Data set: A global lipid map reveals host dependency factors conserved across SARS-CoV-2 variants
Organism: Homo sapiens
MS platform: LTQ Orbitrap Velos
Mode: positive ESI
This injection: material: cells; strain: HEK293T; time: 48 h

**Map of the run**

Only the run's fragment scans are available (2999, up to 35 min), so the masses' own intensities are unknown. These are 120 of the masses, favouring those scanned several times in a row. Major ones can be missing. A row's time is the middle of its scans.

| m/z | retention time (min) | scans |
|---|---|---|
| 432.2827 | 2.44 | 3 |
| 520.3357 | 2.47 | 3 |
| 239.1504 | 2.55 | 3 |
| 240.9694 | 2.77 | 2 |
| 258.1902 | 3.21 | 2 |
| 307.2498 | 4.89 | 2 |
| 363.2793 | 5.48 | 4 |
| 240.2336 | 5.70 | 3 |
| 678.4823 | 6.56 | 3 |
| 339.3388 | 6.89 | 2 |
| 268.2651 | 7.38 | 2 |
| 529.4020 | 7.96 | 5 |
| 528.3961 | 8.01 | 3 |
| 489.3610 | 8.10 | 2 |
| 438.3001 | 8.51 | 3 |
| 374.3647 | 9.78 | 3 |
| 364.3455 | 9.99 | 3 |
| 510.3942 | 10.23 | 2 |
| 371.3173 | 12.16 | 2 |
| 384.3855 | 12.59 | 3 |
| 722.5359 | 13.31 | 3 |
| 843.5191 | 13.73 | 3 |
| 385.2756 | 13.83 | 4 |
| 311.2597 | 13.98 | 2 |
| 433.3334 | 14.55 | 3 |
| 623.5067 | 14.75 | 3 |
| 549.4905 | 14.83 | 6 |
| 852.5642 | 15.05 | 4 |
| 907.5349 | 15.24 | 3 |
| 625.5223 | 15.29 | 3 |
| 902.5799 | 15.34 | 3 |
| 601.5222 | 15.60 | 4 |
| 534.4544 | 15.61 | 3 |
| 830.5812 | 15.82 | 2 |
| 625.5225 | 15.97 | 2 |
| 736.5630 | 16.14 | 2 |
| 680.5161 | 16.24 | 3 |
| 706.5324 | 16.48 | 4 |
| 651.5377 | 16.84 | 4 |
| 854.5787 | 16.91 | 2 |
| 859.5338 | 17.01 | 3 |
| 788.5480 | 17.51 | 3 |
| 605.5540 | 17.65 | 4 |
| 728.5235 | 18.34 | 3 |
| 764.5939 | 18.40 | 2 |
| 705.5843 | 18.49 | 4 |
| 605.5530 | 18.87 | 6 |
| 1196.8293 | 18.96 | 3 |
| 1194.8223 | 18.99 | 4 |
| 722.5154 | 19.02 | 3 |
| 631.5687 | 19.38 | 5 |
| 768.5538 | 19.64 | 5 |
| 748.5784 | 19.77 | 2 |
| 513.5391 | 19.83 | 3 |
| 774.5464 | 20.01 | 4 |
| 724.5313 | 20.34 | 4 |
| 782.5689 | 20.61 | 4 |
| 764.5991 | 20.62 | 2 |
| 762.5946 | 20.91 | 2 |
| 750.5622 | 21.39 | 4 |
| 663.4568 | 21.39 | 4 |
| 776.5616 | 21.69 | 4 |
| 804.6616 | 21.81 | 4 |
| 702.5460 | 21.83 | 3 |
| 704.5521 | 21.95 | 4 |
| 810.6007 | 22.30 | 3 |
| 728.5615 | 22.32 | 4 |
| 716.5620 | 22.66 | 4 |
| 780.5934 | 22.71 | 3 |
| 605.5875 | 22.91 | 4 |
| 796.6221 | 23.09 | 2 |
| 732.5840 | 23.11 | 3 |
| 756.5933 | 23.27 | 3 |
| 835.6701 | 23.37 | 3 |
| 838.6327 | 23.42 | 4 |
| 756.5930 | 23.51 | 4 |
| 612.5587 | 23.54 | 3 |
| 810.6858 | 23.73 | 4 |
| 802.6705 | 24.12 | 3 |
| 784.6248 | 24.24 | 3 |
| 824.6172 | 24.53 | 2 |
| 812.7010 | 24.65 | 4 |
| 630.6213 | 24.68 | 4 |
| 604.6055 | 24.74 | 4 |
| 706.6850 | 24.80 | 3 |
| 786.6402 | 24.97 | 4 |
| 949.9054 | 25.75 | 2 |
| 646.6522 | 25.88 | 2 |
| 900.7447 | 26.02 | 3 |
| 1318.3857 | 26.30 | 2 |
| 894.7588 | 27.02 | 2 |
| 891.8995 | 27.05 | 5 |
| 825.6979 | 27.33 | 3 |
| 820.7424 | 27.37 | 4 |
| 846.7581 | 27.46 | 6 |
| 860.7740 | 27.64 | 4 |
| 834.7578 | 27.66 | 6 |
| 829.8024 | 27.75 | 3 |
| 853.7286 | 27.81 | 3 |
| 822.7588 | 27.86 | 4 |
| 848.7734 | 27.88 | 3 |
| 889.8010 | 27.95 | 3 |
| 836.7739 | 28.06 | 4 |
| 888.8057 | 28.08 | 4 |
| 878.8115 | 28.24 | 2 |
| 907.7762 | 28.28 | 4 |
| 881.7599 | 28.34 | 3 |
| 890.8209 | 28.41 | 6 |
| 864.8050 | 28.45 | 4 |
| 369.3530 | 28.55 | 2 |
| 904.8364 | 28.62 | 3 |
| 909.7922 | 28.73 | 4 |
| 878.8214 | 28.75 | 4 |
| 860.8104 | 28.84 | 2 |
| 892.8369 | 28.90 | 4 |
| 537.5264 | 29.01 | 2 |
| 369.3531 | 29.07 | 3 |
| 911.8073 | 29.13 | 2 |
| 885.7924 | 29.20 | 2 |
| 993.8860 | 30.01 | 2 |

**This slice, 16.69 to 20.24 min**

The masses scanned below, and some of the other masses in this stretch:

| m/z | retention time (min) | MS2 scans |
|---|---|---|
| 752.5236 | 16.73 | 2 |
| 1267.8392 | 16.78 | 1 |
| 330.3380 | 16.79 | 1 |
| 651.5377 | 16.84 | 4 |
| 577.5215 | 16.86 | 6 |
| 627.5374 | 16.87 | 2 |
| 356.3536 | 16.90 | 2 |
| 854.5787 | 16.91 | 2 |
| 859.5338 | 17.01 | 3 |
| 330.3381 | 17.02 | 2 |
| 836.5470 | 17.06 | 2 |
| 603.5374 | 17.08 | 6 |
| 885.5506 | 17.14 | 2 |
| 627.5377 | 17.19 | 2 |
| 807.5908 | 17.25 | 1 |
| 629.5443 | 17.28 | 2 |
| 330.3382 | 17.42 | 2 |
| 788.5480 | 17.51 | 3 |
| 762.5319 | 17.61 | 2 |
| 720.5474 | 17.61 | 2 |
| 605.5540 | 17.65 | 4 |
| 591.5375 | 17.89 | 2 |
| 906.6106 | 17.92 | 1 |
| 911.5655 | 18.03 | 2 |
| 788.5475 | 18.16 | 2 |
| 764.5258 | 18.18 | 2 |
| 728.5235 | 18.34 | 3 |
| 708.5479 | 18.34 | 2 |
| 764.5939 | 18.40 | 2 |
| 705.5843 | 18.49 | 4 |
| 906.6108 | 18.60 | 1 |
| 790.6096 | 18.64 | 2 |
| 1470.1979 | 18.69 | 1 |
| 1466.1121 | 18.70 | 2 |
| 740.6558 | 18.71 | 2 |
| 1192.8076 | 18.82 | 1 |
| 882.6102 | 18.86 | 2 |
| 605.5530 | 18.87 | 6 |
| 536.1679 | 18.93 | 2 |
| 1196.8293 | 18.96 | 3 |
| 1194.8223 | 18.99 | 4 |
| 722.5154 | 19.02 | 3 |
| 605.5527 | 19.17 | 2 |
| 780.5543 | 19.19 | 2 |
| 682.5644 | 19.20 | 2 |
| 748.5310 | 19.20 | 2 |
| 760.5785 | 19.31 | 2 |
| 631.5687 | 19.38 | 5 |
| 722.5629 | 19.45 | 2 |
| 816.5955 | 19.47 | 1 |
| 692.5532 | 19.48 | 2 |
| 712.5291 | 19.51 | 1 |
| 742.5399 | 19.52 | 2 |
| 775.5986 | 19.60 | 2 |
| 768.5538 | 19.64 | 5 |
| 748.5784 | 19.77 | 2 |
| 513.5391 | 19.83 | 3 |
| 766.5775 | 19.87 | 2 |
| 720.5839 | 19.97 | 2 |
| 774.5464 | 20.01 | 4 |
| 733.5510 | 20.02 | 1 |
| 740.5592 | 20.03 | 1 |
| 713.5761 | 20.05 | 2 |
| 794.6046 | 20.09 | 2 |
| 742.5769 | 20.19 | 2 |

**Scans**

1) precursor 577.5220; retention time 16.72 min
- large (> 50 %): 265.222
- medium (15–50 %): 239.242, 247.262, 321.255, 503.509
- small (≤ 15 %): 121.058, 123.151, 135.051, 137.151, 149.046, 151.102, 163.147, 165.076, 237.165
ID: Best ion formula, uncertain: C37H69O4+. A better scan would help confirm this. Some main peaks are unassigned, so the spectrum may be mixed.

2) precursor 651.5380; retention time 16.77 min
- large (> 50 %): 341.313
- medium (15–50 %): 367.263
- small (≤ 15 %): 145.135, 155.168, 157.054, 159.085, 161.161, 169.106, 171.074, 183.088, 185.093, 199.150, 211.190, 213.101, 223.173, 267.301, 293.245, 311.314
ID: Best ion formula, uncertain: C43H71O4+. A better scan would help confirm this. Some main peaks are unassigned, so the spectrum may be mixed.

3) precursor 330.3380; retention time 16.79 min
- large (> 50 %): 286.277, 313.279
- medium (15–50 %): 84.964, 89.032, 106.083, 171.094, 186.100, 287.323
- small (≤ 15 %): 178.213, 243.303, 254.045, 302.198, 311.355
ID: Composition C20H44NO2+; not identified further. Some main peaks are unassigned, so the spectrum may be mixed.

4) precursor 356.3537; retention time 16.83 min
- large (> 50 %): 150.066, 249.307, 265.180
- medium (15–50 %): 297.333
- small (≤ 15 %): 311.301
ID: Composition C22H46NO2+; not identified further. Some main peaks are unassigned, so the spectrum may be mixed.

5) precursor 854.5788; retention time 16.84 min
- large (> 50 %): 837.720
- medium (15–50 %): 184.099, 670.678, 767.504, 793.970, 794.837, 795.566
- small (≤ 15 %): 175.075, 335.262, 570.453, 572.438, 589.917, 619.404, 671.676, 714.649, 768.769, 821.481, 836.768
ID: Best ion formula, uncertain: C43H85NO13P+. A better scan would help confirm this.

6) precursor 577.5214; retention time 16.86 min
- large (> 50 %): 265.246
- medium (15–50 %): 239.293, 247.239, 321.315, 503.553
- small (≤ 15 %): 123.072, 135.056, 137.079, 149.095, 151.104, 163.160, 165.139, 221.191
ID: Best ion formula, uncertain: C37H69O4+. A better scan would help confirm this. Some main peaks are unassigned, so the spectrum may be mixed.

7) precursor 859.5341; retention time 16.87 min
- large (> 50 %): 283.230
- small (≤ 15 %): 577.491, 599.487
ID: Best ion formula, uncertain: C43H81NaO13P+. A better scan would help confirm this. Some main peaks are unassigned, so the spectrum may be mixed.

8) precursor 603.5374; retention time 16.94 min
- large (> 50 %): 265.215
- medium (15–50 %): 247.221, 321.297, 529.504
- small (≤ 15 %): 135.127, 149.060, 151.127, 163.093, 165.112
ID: Composition C39H71O4+; not identified further. A better scan would help confirm this.

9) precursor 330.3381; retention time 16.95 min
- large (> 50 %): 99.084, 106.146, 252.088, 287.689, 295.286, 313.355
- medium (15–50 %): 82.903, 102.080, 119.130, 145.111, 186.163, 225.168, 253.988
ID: Best ion formula, uncertain: C20H44NO2+. Some main peaks are unassigned, so the spectrum may be mixed.

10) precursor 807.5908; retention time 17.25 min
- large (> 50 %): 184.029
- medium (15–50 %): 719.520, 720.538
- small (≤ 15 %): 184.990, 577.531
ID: Tentatively the lipid PC 34:2;O2 (C42H80NO10P, [M+NH4]+). A better scan would help confirm this. (p = 0.69).
Annotated peaks: 184.029: C8H9O3P+•; 577.531: C36H69N2O3+

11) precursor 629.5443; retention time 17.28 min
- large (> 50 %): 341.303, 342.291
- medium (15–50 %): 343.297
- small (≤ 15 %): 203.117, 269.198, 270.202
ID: Best ion formula, uncertain: C41H71O4+. What was isolated is the M+2 isotope of that ion.

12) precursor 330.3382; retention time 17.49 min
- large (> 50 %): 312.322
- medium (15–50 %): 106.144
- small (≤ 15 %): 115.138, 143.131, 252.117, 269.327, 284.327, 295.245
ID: Best ion formula, uncertain: C20H44NO2+. Some main peaks are unassigned, so the spectrum may be mixed.

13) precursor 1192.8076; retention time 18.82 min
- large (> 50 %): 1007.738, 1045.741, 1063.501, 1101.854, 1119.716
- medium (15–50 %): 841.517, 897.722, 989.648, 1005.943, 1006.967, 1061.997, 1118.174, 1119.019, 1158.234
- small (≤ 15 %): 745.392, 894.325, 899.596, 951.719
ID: Best ion formula, uncertain: C58H106N13O13+. (p = 0.58).
Annotated peaks: 745.392: C35H53N8O10+; 1119.716: C54H95N12O13+ loss of C4H11N

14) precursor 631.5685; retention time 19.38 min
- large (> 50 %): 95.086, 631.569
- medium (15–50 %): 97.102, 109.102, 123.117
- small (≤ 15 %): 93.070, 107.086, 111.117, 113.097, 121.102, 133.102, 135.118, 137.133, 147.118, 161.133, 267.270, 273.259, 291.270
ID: C41H75O4+; most likely C41H76O5 as [M+H-H2O]+. No structure assigned. (p = 0.88).
Annotated peaks: 93.070: C7H9+; 95.086: C7H11+; 97.102: C7H13+; 107.086: C8H11+; 109.102: C8H13+; 111.117: C8H15+; 113.097: C7H13O+; 121.102: C9H13+; 123.117: C9H15+; 133.102: C10H13+; 135.118: C10H15+; 137.133: C10H17+; 147.118: C11H15+; 161.133: C12H17+; 267.270: C18H35O+; 273.259: C20H33+; 291.270: C20H35O+; 631.569: precursor

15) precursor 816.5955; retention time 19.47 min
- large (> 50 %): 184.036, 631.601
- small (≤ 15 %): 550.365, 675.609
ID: Best ion formula, uncertain: C48H83NO7P+. A better scan would help confirm this.

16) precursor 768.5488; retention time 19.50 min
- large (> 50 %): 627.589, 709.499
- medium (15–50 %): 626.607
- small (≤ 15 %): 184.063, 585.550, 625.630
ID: Best ion formula, uncertain: C43H77NO8P+. What was isolated is the M+2 isotope of that ion.

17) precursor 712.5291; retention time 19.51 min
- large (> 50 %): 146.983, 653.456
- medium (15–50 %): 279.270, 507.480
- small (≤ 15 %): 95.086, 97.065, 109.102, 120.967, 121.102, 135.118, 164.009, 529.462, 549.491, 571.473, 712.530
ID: Likely the lipid PC O-30:1 (C38H76NO7P, [M+Na]+). (p = 0.87).
Annotated peaks: 95.086: C7H11+; 97.065: C6H9O+; 109.102: C8H13+; 121.102: C9H13+; 135.118: C10H15+; 146.983: C2H5NaO4P+; 164.009: C2H8NNaO4P+; 279.270: C19H35O+; 507.480: C33H63O3+; 529.462: C33H62NaO3+; 549.491: C35H65O4+; 653.456: C35H67NaO7P+ loss of C3H9N; 712.530: precursor

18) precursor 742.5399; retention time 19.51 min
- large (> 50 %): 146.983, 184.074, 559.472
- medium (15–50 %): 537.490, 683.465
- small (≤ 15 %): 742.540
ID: Likely the lipid PC 31:0 (C39H78NO8P, [M+Na]+). (p = 0.82).
Annotated peaks: 146.983: C2H5NaO4P+; 537.490: C34H65O4+; 559.472: C34H64NaO4+; 683.465: C36H69NaO8P+ loss of C3H9N; 742.540: precursor

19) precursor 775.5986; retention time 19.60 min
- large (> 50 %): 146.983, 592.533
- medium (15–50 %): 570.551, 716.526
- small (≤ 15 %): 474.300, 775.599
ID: Best ion formula, uncertain: C42H84N2O8P+. (p = 0.90). Likely class: Glycerophospholipids. A better scan would help confirm this.
Annotated peaks: 474.300: C24H45NO6P+; 592.533: C37H70NO4+; 716.526: C39H75NO8P+ loss of C3H9N; 775.599: precursor

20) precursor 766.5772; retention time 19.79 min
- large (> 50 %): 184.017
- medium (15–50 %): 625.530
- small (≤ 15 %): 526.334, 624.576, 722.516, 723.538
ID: Tentatively the lipid PC 36:3 (C44H82NO8P, [M+H-H2O]+). (p = 0.62).
Annotated peaks: 184.017: C7H7NO3P+; 526.334: C28H49NO6P+; 624.576: C42H74NO2+; 722.516: C41H73NO7P+ loss of C3H8; 723.538: C42H76O7P+ loss of C2H5N

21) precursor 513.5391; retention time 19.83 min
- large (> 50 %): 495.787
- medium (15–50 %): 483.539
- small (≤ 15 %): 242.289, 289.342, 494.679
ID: Reads as inorganic or metal-containing ion. (p = 0.65)

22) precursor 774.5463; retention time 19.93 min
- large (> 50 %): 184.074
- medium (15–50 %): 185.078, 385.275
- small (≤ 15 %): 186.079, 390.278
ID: Composition C45H77NO7P+; not identified further. (p = 0.99).
Annotated peaks: 184.074: C5H15NO4P+; 385.275: C25H37O3+; 390.278: C20H41NO4P+

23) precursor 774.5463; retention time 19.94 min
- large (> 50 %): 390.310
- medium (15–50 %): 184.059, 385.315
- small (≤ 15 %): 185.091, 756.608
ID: Best ion formula, uncertain: C45H77NO7P+. A better scan would help confirm this.

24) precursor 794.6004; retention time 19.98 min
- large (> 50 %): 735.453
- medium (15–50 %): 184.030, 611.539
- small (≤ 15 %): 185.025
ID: Best ion formula, uncertain: C46H83NO7P+. What was isolated is the M+2 isotope of that ion.

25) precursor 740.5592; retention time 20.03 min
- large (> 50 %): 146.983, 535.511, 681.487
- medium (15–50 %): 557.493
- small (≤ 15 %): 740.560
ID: Tentatively the lipid PC O-32:1 (C40H80NO7P, [M+Na]+). (p = 0.55).
Annotated peaks: 146.983: C2H5NaO4P+; 535.511: C35H67O3+; 681.487: C37H71NaO7P+ loss of C3H9N; 740.560: precursor

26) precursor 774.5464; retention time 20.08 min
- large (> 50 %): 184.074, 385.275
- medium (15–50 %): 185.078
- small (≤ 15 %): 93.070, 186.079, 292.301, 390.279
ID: Composition C45H77NO7P+; not identified further. (p = 0.99).
Annotated peaks: 93.070: C7H9+; 184.074: C5H15NO4P+; 292.301: C20H38N+; 385.275: C25H37O3+; 390.279: C20H41NO4P+

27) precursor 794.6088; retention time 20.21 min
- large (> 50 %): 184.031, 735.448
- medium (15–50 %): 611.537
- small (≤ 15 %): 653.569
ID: Best ion formula, uncertain: C46H85NO7P+. A better scan would help confirm this. (p = 0.80)

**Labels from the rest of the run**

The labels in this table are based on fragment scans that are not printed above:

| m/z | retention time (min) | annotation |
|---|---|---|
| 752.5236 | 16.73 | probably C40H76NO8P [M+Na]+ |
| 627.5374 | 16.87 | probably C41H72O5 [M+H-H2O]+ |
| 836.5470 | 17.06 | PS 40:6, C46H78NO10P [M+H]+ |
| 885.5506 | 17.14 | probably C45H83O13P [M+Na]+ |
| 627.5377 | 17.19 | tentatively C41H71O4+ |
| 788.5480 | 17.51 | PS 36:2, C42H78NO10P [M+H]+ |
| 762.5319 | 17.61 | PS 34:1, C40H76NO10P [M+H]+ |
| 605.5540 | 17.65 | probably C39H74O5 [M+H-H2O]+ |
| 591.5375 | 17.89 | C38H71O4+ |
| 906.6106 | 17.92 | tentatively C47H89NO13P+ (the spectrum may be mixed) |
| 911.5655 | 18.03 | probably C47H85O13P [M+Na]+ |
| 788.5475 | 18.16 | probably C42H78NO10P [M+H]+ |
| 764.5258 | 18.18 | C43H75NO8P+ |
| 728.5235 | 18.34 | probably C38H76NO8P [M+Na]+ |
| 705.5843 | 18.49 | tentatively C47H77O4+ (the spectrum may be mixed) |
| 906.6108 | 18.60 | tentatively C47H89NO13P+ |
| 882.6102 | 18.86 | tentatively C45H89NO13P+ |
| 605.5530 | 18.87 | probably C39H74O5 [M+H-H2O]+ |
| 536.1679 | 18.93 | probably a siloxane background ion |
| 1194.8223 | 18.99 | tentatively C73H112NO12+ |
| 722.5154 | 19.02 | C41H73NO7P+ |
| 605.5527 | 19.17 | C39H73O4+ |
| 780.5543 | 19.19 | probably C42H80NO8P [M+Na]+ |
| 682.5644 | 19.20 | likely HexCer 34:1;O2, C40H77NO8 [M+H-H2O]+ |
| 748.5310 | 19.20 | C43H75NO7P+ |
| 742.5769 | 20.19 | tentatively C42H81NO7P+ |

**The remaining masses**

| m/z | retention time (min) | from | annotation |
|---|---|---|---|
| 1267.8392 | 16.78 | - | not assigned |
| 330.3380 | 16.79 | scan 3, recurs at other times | probably C20H44NO2+ (the spectrum may be mixed) (perhaps background, or a peak's tail) |
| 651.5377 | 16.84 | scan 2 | tentatively C43H71O4+ (the spectrum may be mixed) |
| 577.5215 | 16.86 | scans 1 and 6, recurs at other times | tentatively C37H69O4+ (the spectrum may be mixed) (perhaps background, or a peak's tail) |
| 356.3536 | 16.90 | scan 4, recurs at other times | probably C22H46NO2+ (the spectrum may be mixed) (perhaps background, or a peak's tail) |
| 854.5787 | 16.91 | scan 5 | tentatively C43H85NO13P+ |
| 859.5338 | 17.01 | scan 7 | tentatively C43H81NaO13P+ (the spectrum may be mixed) |
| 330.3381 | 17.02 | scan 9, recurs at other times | tentatively C20H44NO2+ (the spectrum may be mixed) (perhaps background, or a peak's tail) |
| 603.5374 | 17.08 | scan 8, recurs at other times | probably C39H71O4+ (perhaps background, or a peak's tail) |
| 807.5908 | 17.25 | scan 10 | tentatively PC 34:2;O2, C42H80NO10P [M+NH4]+ |
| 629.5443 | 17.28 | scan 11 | perhaps an isotope peak of C41H71O4+ |
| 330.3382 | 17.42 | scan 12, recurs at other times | tentatively C20H44NO2+ (the spectrum may be mixed) (perhaps background, or a peak's tail) |
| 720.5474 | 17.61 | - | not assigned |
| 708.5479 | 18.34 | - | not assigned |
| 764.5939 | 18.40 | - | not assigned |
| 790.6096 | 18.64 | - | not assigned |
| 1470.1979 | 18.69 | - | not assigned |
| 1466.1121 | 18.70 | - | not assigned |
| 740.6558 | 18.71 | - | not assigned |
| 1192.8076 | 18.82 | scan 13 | tentatively C58H106N13O13+ |
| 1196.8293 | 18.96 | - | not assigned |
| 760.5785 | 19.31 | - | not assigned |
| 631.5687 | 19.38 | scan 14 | probably C41H76O5 [M+H-H2O]+ |
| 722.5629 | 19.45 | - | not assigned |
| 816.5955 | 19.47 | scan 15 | tentatively C48H83NO7P+ |
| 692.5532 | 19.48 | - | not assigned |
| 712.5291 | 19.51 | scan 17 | likely PC O-30:1, C38H76NO7P [M+Na]+ |
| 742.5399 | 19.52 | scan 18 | likely PC 31:0, C39H78NO8P [M+Na]+ |
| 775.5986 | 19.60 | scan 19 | tentatively C42H84N2O8P+ |
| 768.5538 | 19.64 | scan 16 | perhaps an isotope peak of C43H77NO8P+ |
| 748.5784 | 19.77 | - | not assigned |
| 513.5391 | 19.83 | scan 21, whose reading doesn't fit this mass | not assigned |
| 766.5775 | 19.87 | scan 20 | tentatively PC 36:3, C44H82NO8P [M+H-H2O]+ |
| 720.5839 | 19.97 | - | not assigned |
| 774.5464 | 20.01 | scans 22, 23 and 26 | C45H77NO7P+ |
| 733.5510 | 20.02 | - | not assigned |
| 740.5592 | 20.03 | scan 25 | tentatively PC O-32:1, C40H80NO7P [M+Na]+ |
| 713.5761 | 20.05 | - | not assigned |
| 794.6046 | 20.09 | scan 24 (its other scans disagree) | perhaps an isotope peak of C46H83NO7P+ |